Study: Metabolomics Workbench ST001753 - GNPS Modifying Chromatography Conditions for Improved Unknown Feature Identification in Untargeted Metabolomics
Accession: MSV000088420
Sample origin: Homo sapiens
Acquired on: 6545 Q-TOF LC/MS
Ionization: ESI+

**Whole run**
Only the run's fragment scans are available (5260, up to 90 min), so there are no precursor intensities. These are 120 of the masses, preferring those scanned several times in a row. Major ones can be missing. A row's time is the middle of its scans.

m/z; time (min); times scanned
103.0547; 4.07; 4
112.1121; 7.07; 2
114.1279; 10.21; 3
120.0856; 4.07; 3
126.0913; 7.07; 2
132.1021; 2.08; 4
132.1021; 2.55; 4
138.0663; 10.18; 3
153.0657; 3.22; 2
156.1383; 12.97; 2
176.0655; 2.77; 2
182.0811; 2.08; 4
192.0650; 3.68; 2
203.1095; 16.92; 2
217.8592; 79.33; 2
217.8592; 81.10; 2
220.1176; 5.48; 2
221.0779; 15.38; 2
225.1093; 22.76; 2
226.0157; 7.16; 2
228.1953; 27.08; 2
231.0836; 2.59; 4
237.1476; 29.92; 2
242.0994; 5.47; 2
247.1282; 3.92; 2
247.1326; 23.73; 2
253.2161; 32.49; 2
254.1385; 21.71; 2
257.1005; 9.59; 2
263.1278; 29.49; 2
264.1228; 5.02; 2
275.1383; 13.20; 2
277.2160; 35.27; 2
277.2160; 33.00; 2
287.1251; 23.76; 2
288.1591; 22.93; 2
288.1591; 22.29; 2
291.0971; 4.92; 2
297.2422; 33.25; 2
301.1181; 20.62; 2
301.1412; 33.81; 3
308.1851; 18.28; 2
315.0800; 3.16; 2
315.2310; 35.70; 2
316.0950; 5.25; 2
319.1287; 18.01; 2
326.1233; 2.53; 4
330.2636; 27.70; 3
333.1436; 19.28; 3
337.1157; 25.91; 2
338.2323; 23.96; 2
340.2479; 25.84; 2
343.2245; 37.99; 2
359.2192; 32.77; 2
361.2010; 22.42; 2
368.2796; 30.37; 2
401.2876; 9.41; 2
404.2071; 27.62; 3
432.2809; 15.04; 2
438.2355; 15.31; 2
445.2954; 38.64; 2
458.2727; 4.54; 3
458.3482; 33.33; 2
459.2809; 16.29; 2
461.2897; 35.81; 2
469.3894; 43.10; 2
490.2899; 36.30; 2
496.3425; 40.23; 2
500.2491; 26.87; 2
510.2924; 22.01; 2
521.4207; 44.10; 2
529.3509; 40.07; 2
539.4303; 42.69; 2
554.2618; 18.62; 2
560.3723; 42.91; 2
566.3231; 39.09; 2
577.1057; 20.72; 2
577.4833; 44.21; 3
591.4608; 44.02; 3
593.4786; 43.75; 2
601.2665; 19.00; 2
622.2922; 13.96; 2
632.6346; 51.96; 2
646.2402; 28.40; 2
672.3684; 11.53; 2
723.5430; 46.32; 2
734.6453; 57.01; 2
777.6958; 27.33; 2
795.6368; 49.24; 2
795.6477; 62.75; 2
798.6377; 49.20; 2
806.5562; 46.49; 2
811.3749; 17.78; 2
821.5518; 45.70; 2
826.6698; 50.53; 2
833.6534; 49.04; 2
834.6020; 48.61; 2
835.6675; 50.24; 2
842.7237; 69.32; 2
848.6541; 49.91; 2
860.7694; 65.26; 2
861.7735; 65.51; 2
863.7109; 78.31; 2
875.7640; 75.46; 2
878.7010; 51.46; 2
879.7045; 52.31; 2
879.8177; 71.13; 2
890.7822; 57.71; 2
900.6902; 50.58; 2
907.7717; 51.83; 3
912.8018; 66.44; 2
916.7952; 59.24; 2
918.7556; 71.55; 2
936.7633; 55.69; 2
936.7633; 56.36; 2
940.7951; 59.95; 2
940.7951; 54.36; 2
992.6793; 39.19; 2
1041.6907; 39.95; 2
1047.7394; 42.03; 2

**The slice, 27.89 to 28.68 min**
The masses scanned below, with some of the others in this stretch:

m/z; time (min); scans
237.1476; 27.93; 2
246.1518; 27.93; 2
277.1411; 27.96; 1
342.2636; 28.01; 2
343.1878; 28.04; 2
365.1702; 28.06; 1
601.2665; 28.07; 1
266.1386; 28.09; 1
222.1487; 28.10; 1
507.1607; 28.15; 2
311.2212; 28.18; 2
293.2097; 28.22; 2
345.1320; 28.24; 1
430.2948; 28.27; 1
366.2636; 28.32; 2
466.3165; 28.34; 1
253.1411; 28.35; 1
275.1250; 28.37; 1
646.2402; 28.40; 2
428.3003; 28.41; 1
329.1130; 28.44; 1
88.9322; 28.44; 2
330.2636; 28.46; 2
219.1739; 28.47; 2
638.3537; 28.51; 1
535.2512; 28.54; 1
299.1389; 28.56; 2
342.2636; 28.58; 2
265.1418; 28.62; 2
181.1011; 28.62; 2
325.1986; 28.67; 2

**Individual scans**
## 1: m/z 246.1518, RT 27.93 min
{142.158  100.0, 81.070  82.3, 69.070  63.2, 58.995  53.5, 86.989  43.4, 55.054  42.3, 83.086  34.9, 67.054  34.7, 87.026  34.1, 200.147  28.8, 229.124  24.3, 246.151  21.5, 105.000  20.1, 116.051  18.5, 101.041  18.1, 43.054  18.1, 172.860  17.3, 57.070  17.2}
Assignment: Ion formula C12H24NO2S+; adduct and structure open. Class: Carboxylic acids and derivatives.
Peaks:
- m/z 43.054 C3H7+
- m/z 55.054 C4H7+
- m/z 57.070 C4H9+
- m/z 58.995 C2H3S+
- m/z 67.054 C5H7+
- m/z 69.070 C5H9+
- m/z 81.070 C6H9+
- m/z 83.086 C6H11+
- m/z 86.989 C3H3OS+
- m/z 87.026 C4H7S+
- m/z 101.041 C5H9S+
- m/z 105.000 C3H5O2S+
- m/z 200.147 C11H22NS+ (CH2O2 lost)
- m/z 229.124 C12H21O2S+ (NH3 lost)
- m/z 246.151 precursor

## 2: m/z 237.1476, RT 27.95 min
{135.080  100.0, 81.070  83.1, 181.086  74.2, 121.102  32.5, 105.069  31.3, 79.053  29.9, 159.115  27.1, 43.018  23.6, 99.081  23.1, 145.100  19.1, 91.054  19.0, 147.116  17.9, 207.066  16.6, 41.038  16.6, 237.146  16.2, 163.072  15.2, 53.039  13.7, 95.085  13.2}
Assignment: Tentative composition C14H21O3+.
Peaks:
- m/z 41.038 C3H5+
- m/z 43.018 C2H3O+
- m/z 53.039 C4H5+
- m/z 79.053 C6H7+
- m/z 81.070 C6H9+
- m/z 91.054 C7H7+
- m/z 95.085 C7H11+
- m/z 99.081 C6H11O+
- m/z 105.069 C8H9+
- m/z 121.102 C9H13+
- m/z 135.080 C9H11O+
- m/z 147.116 C11H15+ (C3H6O3 lost)
- m/z 181.086 C10H13O3+ (C4H8 lost)
- m/z 237.146 precursor

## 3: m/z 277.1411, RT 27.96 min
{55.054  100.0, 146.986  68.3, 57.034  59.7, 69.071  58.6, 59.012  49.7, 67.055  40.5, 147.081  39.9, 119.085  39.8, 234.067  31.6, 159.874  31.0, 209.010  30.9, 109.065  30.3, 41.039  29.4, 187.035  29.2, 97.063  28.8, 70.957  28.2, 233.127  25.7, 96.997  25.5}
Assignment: Tentative composition C14H22NaO4+.

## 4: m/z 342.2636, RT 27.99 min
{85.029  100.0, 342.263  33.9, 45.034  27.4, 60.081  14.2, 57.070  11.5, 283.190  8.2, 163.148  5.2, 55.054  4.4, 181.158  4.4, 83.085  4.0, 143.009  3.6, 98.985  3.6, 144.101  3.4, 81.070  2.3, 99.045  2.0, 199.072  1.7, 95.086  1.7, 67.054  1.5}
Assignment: acylcarnitine; CAR 12:1; C19H35NO4; [M+H]+.
Peaks:
- m/z 45.034 C2H5O+
- m/z 55.054 C4H7+
- m/z 57.070 C4H9+
- m/z 60.081 C3H10N+
- m/z 85.029 C4H5O2+
- m/z 163.148 C12H19+
- m/z 181.158 C12H21O+
- m/z 283.190 C16H27O4+ (C3H9N lost)
- m/z 342.263 precursor

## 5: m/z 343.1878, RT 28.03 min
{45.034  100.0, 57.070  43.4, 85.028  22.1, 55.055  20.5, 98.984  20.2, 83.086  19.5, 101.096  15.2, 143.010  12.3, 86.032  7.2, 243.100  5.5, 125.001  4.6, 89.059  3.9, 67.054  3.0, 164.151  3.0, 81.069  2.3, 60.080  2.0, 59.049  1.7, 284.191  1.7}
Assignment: Tentatively 2-butoxyethyl bis(2-ethoxyethyl) phosphate, CCCCOCCOP(=O)(OCCOCC)OCCOCC or a related isomer (C14H31O7P, [M+H]+).
Peaks:
- m/z 45.034 C2H5O+
- m/z 55.055 C4H7+
- m/z 57.070 C4H9+
- m/z 83.086 C6H11+
- m/z 85.028 C4H5O2+
- m/z 98.984 H4O4P+
- m/z 101.096 C6H13O+
- m/z 143.010 C2H8O5P+
- m/z 243.100 C8H20O6P+

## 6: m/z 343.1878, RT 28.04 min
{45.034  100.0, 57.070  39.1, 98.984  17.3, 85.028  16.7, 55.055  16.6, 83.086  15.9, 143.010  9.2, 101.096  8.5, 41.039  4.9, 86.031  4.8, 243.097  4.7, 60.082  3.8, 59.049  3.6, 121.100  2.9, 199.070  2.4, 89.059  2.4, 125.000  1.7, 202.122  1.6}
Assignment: Tentatively 2-butoxyethyl bis(2-ethoxyethyl) phosphate, CCCCOCCOP(=O)(OCCOCC)OCCOCC or a related isomer (C14H31O7P, [M+H]+).
Peaks:
- m/z 41.039 C3H5+
- m/z 45.034 C2H5O+
- m/z 55.055 C4H7+
- m/z 57.070 C4H9+
- m/z 83.086 C6H11+
- m/z 85.028 C4H5O2+
- m/z 98.984 H4O4P+
- m/z 101.096 C6H13O+
- m/z 143.010 C2H8O5P+

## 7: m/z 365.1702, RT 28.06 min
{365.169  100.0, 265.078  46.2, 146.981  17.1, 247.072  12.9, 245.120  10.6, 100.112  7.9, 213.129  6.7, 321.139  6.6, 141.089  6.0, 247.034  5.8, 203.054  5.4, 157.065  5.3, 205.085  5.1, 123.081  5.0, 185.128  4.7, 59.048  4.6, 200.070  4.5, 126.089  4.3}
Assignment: Appears at about the same time as scan 5, and the two masses fit one molecule, C14H31O7P, as [M+H]+ there and [M+Na]+ here. The ion is then C14H31NaO7P+.

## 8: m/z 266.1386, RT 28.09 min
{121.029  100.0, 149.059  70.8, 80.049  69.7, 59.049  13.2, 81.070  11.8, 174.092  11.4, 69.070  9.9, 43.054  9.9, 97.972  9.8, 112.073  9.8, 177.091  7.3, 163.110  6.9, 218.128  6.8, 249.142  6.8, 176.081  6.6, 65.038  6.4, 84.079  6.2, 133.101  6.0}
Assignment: Ion formula C14H20NO4+; adduct and structure open.
Peaks:
- m/z 43.054 C3H7+
- m/z 59.049 C3H7O+
- m/z 65.038 C5H5+
- m/z 69.070 C5H9+
- m/z 80.049 C5H6N+
- m/z 81.070 C6H9+
- m/z 121.029 C7H5O2+
- m/z 133.101 C10H13+
- m/z 149.059 C9H9O2+
- m/z 174.092 C11H12NO+ (C3H8O3 lost)
- m/z 177.091 C11H13O2+ (C3H7NO2 lost)

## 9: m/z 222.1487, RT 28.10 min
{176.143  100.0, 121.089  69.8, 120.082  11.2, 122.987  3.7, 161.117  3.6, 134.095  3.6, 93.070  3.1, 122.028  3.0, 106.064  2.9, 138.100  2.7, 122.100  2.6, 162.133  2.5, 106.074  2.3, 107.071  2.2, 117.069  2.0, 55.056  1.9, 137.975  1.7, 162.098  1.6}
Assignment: Tentative composition C13H20NO2+. This spectrum alone may not be enough to confirm it.
Peaks:
- m/z 121.089 C8H11N+•
- m/z 176.143 C12H18N+ (CH2O2 lost)

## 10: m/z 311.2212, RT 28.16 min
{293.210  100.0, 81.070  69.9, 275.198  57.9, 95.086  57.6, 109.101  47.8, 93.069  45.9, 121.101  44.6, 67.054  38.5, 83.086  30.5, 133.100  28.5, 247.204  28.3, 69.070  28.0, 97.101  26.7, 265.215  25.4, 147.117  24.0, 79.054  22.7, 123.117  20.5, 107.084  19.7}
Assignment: Ion formula C18H31O4+; adduct and structure open.
Peaks:
- m/z 67.054 C5H7+
- m/z 69.070 C5H9+
- m/z 79.054 C6H7+
- m/z 81.070 C6H9+
- m/z 83.086 C6H11+
- m/z 93.069 C7H9+
- m/z 95.086 C7H11+
- m/z 97.101 C7H13+
- m/z 107.084 C8H11+
- m/z 109.101 C8H13+
- m/z 121.101 C9H13+
- m/z 123.117 C9H15+
- m/z 133.100 C10H13+
- m/z 147.117 C11H15+
- m/z 247.204 C17H27O+ (CH2O2 + H2O lost)
- m/z 265.215 C17H29O2+ (CH2O2 lost)
- m/z 293.210 C18H29O3+ (H2O lost)

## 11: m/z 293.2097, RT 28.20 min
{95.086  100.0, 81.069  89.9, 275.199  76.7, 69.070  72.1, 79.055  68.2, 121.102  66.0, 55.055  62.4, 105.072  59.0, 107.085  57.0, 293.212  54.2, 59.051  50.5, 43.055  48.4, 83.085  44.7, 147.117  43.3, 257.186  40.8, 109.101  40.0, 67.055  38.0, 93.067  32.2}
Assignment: Precursor loses H2O to 275.199. Fragments with one fitting formula: 147.117 C11H15+, 109.101 C8H13+, 107.085 C8H11+, 95.086 C7H11+, 83.085 C6H11+, 69.070 C5H9+, 67.055 C5H7+, 55.055 C4H7+, 43.055 C3H7+.

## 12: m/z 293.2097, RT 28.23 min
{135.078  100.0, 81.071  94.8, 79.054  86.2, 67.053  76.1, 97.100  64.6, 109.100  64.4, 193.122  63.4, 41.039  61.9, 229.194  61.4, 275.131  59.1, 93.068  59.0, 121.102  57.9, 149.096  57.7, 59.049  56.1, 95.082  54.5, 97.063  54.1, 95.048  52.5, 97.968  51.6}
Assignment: Tentative composition C18H29O3+. Another ion of the same compound would help confirm this.

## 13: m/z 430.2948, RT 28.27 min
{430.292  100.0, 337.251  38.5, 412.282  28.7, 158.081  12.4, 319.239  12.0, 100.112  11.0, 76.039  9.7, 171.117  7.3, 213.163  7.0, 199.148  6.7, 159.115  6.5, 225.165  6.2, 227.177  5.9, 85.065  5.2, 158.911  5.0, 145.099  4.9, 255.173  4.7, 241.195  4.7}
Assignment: Ion formula C26H40NO4+; adduct and structure open.
Peaks:
- m/z 76.039 C2H6NO2+
- m/z 85.065 C5H9O+
- m/z 100.112 C6H14N+
- m/z 158.081 C7H12NO3+
- m/z 171.117 C13H15+
- m/z 199.148 C15H19+
- m/z 213.163 C16H21+
- m/z 241.195 C18H25+
- m/z 255.173 C18H23O+
- m/z 337.251 C24H33O+ (C2H7NO3 lost)
- m/z 412.282 C26H38NO3+ (H2O lost)
- m/z 430.292 precursor

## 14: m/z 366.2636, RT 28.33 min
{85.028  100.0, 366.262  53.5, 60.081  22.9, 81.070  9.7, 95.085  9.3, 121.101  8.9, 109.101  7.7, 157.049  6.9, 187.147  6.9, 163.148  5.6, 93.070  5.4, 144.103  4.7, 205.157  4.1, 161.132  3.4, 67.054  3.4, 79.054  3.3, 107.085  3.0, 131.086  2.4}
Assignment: CAR 14:3, C21H35NO4, [M+H]+; acylcarnitine by its class-specific fragments.
Peaks:
- m/z 60.081 C3H10N+
- m/z 81.070 C6H9+
- m/z 85.028 C4H5O2+
- m/z 93.070 C7H9+
- m/z 95.085 C7H11+
- m/z 109.101 C8H13+
- m/z 121.101 C9H13+
- m/z 144.103 C7H14NO2+
- m/z 157.049 C7H9O4+
- m/z 163.148 C12H19+
- m/z 205.157 C14H21O+
- m/z 366.262 precursor

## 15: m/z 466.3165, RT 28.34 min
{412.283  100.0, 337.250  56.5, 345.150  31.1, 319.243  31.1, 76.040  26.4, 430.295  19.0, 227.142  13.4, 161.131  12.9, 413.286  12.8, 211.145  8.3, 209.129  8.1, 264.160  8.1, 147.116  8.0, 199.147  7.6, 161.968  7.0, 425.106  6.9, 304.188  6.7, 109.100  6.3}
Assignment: glycocholic acid, CC(CCC(=O)NCC(=O)O)C1CCC2C3C(O)CC4CC(O)CCC4(C)C3CC(O)C12C or a close isomer (C26H43NO6, [M+H]+). Class: Steroids and steroid derivatives.
Peaks:
- m/z 76.040 C2H6NO2+
- m/z 147.116 C11H15+
- m/z 199.147 C15H19+
- m/z 227.142 C16H19O+
- m/z 264.160 C15H22NO3+
- m/z 337.250 C24H33O+
- m/z 412.283 C26H38NO3+ (3 H2O lost)
- m/z 430.295 C26H40NO4+ (2 H2O lost)
Ranked candidates for C26H43NO6 [M+H]+:
- glycocholic acid, CC(CCC(=O)NCC(=O)O)C1CCC2C3C(O)CC4CC(O)CCC4(C)C3CC(O)C12C: 0.34
- CC(CCC(=O)NCC(=O)O)C1CCC2C3(O)CCC4CC(O)CCC4(C)C3CC(O)C12C: 0.06
- not listed: 0.60

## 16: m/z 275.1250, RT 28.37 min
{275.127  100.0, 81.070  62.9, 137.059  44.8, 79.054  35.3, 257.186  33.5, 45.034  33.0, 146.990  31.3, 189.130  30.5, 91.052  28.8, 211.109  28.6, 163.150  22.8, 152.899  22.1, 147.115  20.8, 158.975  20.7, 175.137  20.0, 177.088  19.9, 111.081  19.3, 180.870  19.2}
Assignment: Precursor loses CH2O2 + H2O to 211.109. Fragments with one fitting formula: 111.081 C7H11O+, 81.070 C6H9+, 79.054 C6H7+, 45.034 C2H5O+.

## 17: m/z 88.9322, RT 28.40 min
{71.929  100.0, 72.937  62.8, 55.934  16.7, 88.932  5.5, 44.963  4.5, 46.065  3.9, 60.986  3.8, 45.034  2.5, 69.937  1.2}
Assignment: Likely inorganic or metal-containing ion.

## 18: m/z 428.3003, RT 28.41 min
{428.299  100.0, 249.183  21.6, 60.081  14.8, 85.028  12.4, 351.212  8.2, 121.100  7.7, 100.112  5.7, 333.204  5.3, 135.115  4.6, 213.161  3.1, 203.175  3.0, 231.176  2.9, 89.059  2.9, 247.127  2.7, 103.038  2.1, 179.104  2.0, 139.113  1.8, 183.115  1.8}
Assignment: Lipid: CAR 16:2;O2 (C23H41NO6, [M+H]+).
Peaks:
- m/z 60.081 C3H10N+
- m/z 85.028 C4H5O2+
- m/z 100.112 C6H14N+
- m/z 103.038 C4H7O3+
- m/z 121.100 C9H13+
- m/z 249.183 C16H25O2+
- m/z 333.204 C20H29O4+
- m/z 428.299 precursor

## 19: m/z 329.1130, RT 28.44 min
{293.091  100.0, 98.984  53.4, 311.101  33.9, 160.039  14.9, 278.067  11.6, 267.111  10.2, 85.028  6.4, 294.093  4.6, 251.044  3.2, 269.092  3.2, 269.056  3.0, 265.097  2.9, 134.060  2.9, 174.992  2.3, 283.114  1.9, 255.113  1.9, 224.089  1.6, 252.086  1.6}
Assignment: Precursor loses H2O to 311.101, 2 H2O to 293.091. Fragments with one fitting formula: 85.028 C4H5O2+.

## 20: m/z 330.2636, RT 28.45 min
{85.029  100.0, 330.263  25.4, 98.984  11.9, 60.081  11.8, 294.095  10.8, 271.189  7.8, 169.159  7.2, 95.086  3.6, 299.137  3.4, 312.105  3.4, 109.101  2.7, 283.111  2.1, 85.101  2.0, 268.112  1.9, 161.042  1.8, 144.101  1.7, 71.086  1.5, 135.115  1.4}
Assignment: Level 3: CAR 11:0 | C18H35NO4 | [M+H]+.
Peaks:
- m/z 60.081 C3H10N+
- m/z 85.029 C4H5O2+
- m/z 169.159 C11H21O+
- m/z 271.189 C15H27O4+ (C3H9N lost)
- m/z 330.263 precursor

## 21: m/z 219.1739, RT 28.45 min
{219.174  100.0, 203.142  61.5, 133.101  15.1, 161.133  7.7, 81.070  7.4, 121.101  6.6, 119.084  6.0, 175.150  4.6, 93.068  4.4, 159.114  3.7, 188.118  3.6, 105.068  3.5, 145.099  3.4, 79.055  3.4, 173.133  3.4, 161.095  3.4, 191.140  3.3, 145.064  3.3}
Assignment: Tentative formulas, best first: C15H23O+ 0.66. If C15H23O+: assigned ions: 203.142 C14H19O+, 173.133 C13H17+, 161.095 C11H13O+, 133.101 C10H13+, 121.101 C9H13+, 119.084 C9H11+, 81.070 C6H9+.

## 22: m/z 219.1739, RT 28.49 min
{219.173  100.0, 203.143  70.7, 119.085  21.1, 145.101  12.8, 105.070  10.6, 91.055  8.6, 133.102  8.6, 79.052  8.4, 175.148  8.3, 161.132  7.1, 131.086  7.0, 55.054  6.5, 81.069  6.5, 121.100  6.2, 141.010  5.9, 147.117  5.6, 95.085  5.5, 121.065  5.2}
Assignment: Tentatively 3,5-Di-tert-butyl-4-hydroxybenzyl alcohol, CC(C)(C)c1cc(CO)cc(C(C)(C)C)c1O or a related isomer (C15H24O2, [M+H-H2O]+).
Peaks:
- m/z 55.054 C4H7+
- m/z 81.069 C6H9+
- m/z 91.055 C7H7+
- m/z 95.085 C7H11+
- m/z 105.070 C8H9+
- m/z 119.085 C9H11+
- m/z 121.065 C8H9O+ (C7H14 lost)
- m/z 131.086 C10H11+ (C5H12O lost)
- m/z 133.102 C10H13+ (C5H10O lost)
- m/z 145.101 C11H13+ (C4H10O lost)
- m/z 147.117 C11H15+ (C4H8O lost)
- m/z 161.132 C12H17+ (C3H6O lost)
- m/z 175.148 C13H19+ (C2H4O lost)
- m/z 203.143 C14H19O+ (CH4 lost)
- m/z 219.173 precursor
Ranked candidates for C15H24O2 [M+H-H2O]+:
- 3,5-Di-tert-butyl-4-hydroxybenzyl alcohol, CC(C)(C)c1cc(CO)cc(C(C)(C)C)c1O: 0.31
- 2,6-di-tert-butyl-4-methoxyphenol, COc1cc(C(C)(C)C)c(O)c(C(C)(C)C)c1: 0.03
- not listed: 0.66

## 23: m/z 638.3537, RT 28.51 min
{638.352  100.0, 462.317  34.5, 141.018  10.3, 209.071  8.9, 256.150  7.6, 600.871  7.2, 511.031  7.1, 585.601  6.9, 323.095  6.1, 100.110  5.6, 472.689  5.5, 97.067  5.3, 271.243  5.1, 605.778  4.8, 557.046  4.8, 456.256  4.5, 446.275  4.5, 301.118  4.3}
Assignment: Unknown.

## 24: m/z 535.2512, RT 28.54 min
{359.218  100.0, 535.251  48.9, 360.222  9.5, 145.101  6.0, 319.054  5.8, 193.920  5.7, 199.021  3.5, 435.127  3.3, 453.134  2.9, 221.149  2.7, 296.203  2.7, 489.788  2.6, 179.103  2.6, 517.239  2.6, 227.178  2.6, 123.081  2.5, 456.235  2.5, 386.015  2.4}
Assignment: Tentative composition C26H40NaO10+.
Peaks:
- m/z 145.101 C11H13+
- m/z 359.218 C20H32NaO4+
- m/z 535.251 precursor

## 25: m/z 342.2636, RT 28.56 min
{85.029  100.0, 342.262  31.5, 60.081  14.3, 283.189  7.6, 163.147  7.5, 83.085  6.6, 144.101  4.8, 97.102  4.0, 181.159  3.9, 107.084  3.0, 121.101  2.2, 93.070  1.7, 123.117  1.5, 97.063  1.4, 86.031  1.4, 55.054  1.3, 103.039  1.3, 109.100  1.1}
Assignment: CAR 12:1, C19H35NO4, [M+H]+; acylcarnitine by its class-specific fragments.
Peaks:
- m/z 60.081 C3H10N+
- m/z 83.085 C6H11+
- m/z 85.029 C4H5O2+
- m/z 144.101 C7H14NO2+
- m/z 163.147 C12H19+
- m/z 283.189 C16H27O4+ (C3H9N lost)
- m/z 342.262 precursor

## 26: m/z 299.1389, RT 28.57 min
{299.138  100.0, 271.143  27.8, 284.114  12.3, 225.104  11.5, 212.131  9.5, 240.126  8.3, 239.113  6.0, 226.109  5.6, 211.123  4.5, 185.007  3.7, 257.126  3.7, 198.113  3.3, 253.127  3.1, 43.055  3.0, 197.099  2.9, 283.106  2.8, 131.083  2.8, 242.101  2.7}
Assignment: Tentative composition C17H19N2O3+.
Peaks:
- m/z 211.123 C14H15N2+ (C3H4O3 lost)
- m/z 212.131 C14H16N2+•
- m/z 240.126 C15H16N2O+•
- m/z 271.143 C16H19N2O2+ (CO lost)
- m/z 283.106 C16H15N2O3+ (CH4 lost)
- m/z 284.114 C16H16N2O3+•
- m/z 299.138 precursor

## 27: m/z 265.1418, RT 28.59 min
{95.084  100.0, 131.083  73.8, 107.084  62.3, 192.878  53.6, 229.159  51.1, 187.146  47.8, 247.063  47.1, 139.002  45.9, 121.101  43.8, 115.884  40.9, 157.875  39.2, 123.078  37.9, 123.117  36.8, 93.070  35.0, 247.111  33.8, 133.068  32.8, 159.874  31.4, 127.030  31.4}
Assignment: Fragments with one fitting formula: 123.117 C9H15+, 121.101 C9H13+, 93.070 C7H9+.

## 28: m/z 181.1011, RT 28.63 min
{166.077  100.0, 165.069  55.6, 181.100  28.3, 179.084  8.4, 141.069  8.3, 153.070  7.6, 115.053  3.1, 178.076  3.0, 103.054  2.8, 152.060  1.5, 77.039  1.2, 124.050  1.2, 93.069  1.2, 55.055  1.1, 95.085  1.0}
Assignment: Ion formula C14H13+; adduct and structure open.
Peaks:
- m/z 141.069 C11H9+ (C3H4 lost)
- m/z 153.070 C12H9+ (C2H4 lost)
- m/z 165.069 C13H9+ (CH4 lost)
- m/z 166.077 C13H10+•
- m/z 181.100 precursor

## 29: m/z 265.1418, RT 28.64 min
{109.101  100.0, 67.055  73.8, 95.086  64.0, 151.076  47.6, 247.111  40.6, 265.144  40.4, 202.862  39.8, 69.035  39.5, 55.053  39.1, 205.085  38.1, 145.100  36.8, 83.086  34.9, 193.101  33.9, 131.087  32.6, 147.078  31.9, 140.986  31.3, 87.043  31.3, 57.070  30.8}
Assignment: Fragments with one fitting formula: 145.100 C11H13+, 109.101 C8H13+, 95.086 C7H11+, 83.086 C6H11+, 67.055 C5H7+, 57.070 C4H9+.

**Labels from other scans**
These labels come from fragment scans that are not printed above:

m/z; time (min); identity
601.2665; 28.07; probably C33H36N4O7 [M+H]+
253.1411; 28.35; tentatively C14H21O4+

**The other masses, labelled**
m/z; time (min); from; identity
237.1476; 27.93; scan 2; tentatively C14H21O3+
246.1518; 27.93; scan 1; C12H24NO2S+
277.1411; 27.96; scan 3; tentatively C14H22NaO4+
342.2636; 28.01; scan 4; CAR 12:1, C19H35NO4 [M+H]+
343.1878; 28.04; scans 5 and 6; tentatively 2-butoxyethyl bis(2-ethoxyethyl) phosphate or an isomer, C14H31O7P [M+H]+
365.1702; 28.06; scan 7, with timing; probably [M+Na]+ of the molecule that gives 343.1878 (tentatively 2-butoxyethyl bis(2-ethoxyethyl) phosphate or an isomer)
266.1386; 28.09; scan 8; C14H20NO4+
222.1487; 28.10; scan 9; tentatively C13H20NO2+
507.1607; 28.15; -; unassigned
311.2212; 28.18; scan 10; C18H31O4+
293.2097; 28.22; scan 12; tentatively C18H29O3+
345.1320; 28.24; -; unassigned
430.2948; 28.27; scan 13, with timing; probably [M+H-2H2O]+ of the molecule that gives 466.3165 (glycocholic acid or an isomer)
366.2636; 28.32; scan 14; CAR 14:3, C21H35NO4 [M+H]+
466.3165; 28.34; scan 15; glycocholic acid or an isomer, C26H43NO6 [M+H]+
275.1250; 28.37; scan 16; unassigned
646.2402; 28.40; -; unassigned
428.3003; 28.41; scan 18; CAR 16:2;O2, C23H41NO6 [M+H]+
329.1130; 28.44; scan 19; unassigned
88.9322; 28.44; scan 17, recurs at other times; probably an inorganic or metal-containing ion (perhaps background, or a peak's tail)
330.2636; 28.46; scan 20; CAR 11:0, C18H35NO4 [M+H]+
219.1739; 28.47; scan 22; tentatively 3,5-Di-tert-butyl-4-hydroxybenzyl alcohol or an isomer, C15H24O2 [M+H-H2O]+, usually a lab contaminant
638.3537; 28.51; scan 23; unassigned
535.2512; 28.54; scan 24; tentatively C26H40NaO10+
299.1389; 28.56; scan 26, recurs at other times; tentatively C17H19N2O3+ (perhaps background, or a peak's tail)
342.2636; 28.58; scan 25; CAR 12:1, C19H35NO4 [M+H]+
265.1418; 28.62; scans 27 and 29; unassigned
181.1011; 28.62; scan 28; C14H13+
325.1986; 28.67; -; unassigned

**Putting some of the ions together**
- At 28.04 min, 2 masses probably come from one molecule, tentatively 2-butoxyethyl bis(2-ethoxyethyl) phosphate or an isomer (C14H31O7P): 343.1878 [M+H]+ and 365.1702 [M+Na]+.
- At 28.34 min, 2 masses probably come from one molecule, glycocholic acid or an isomer (C26H43NO6): 466.3165 [M+H]+ and 430.2948 [M+H-2H2O]+.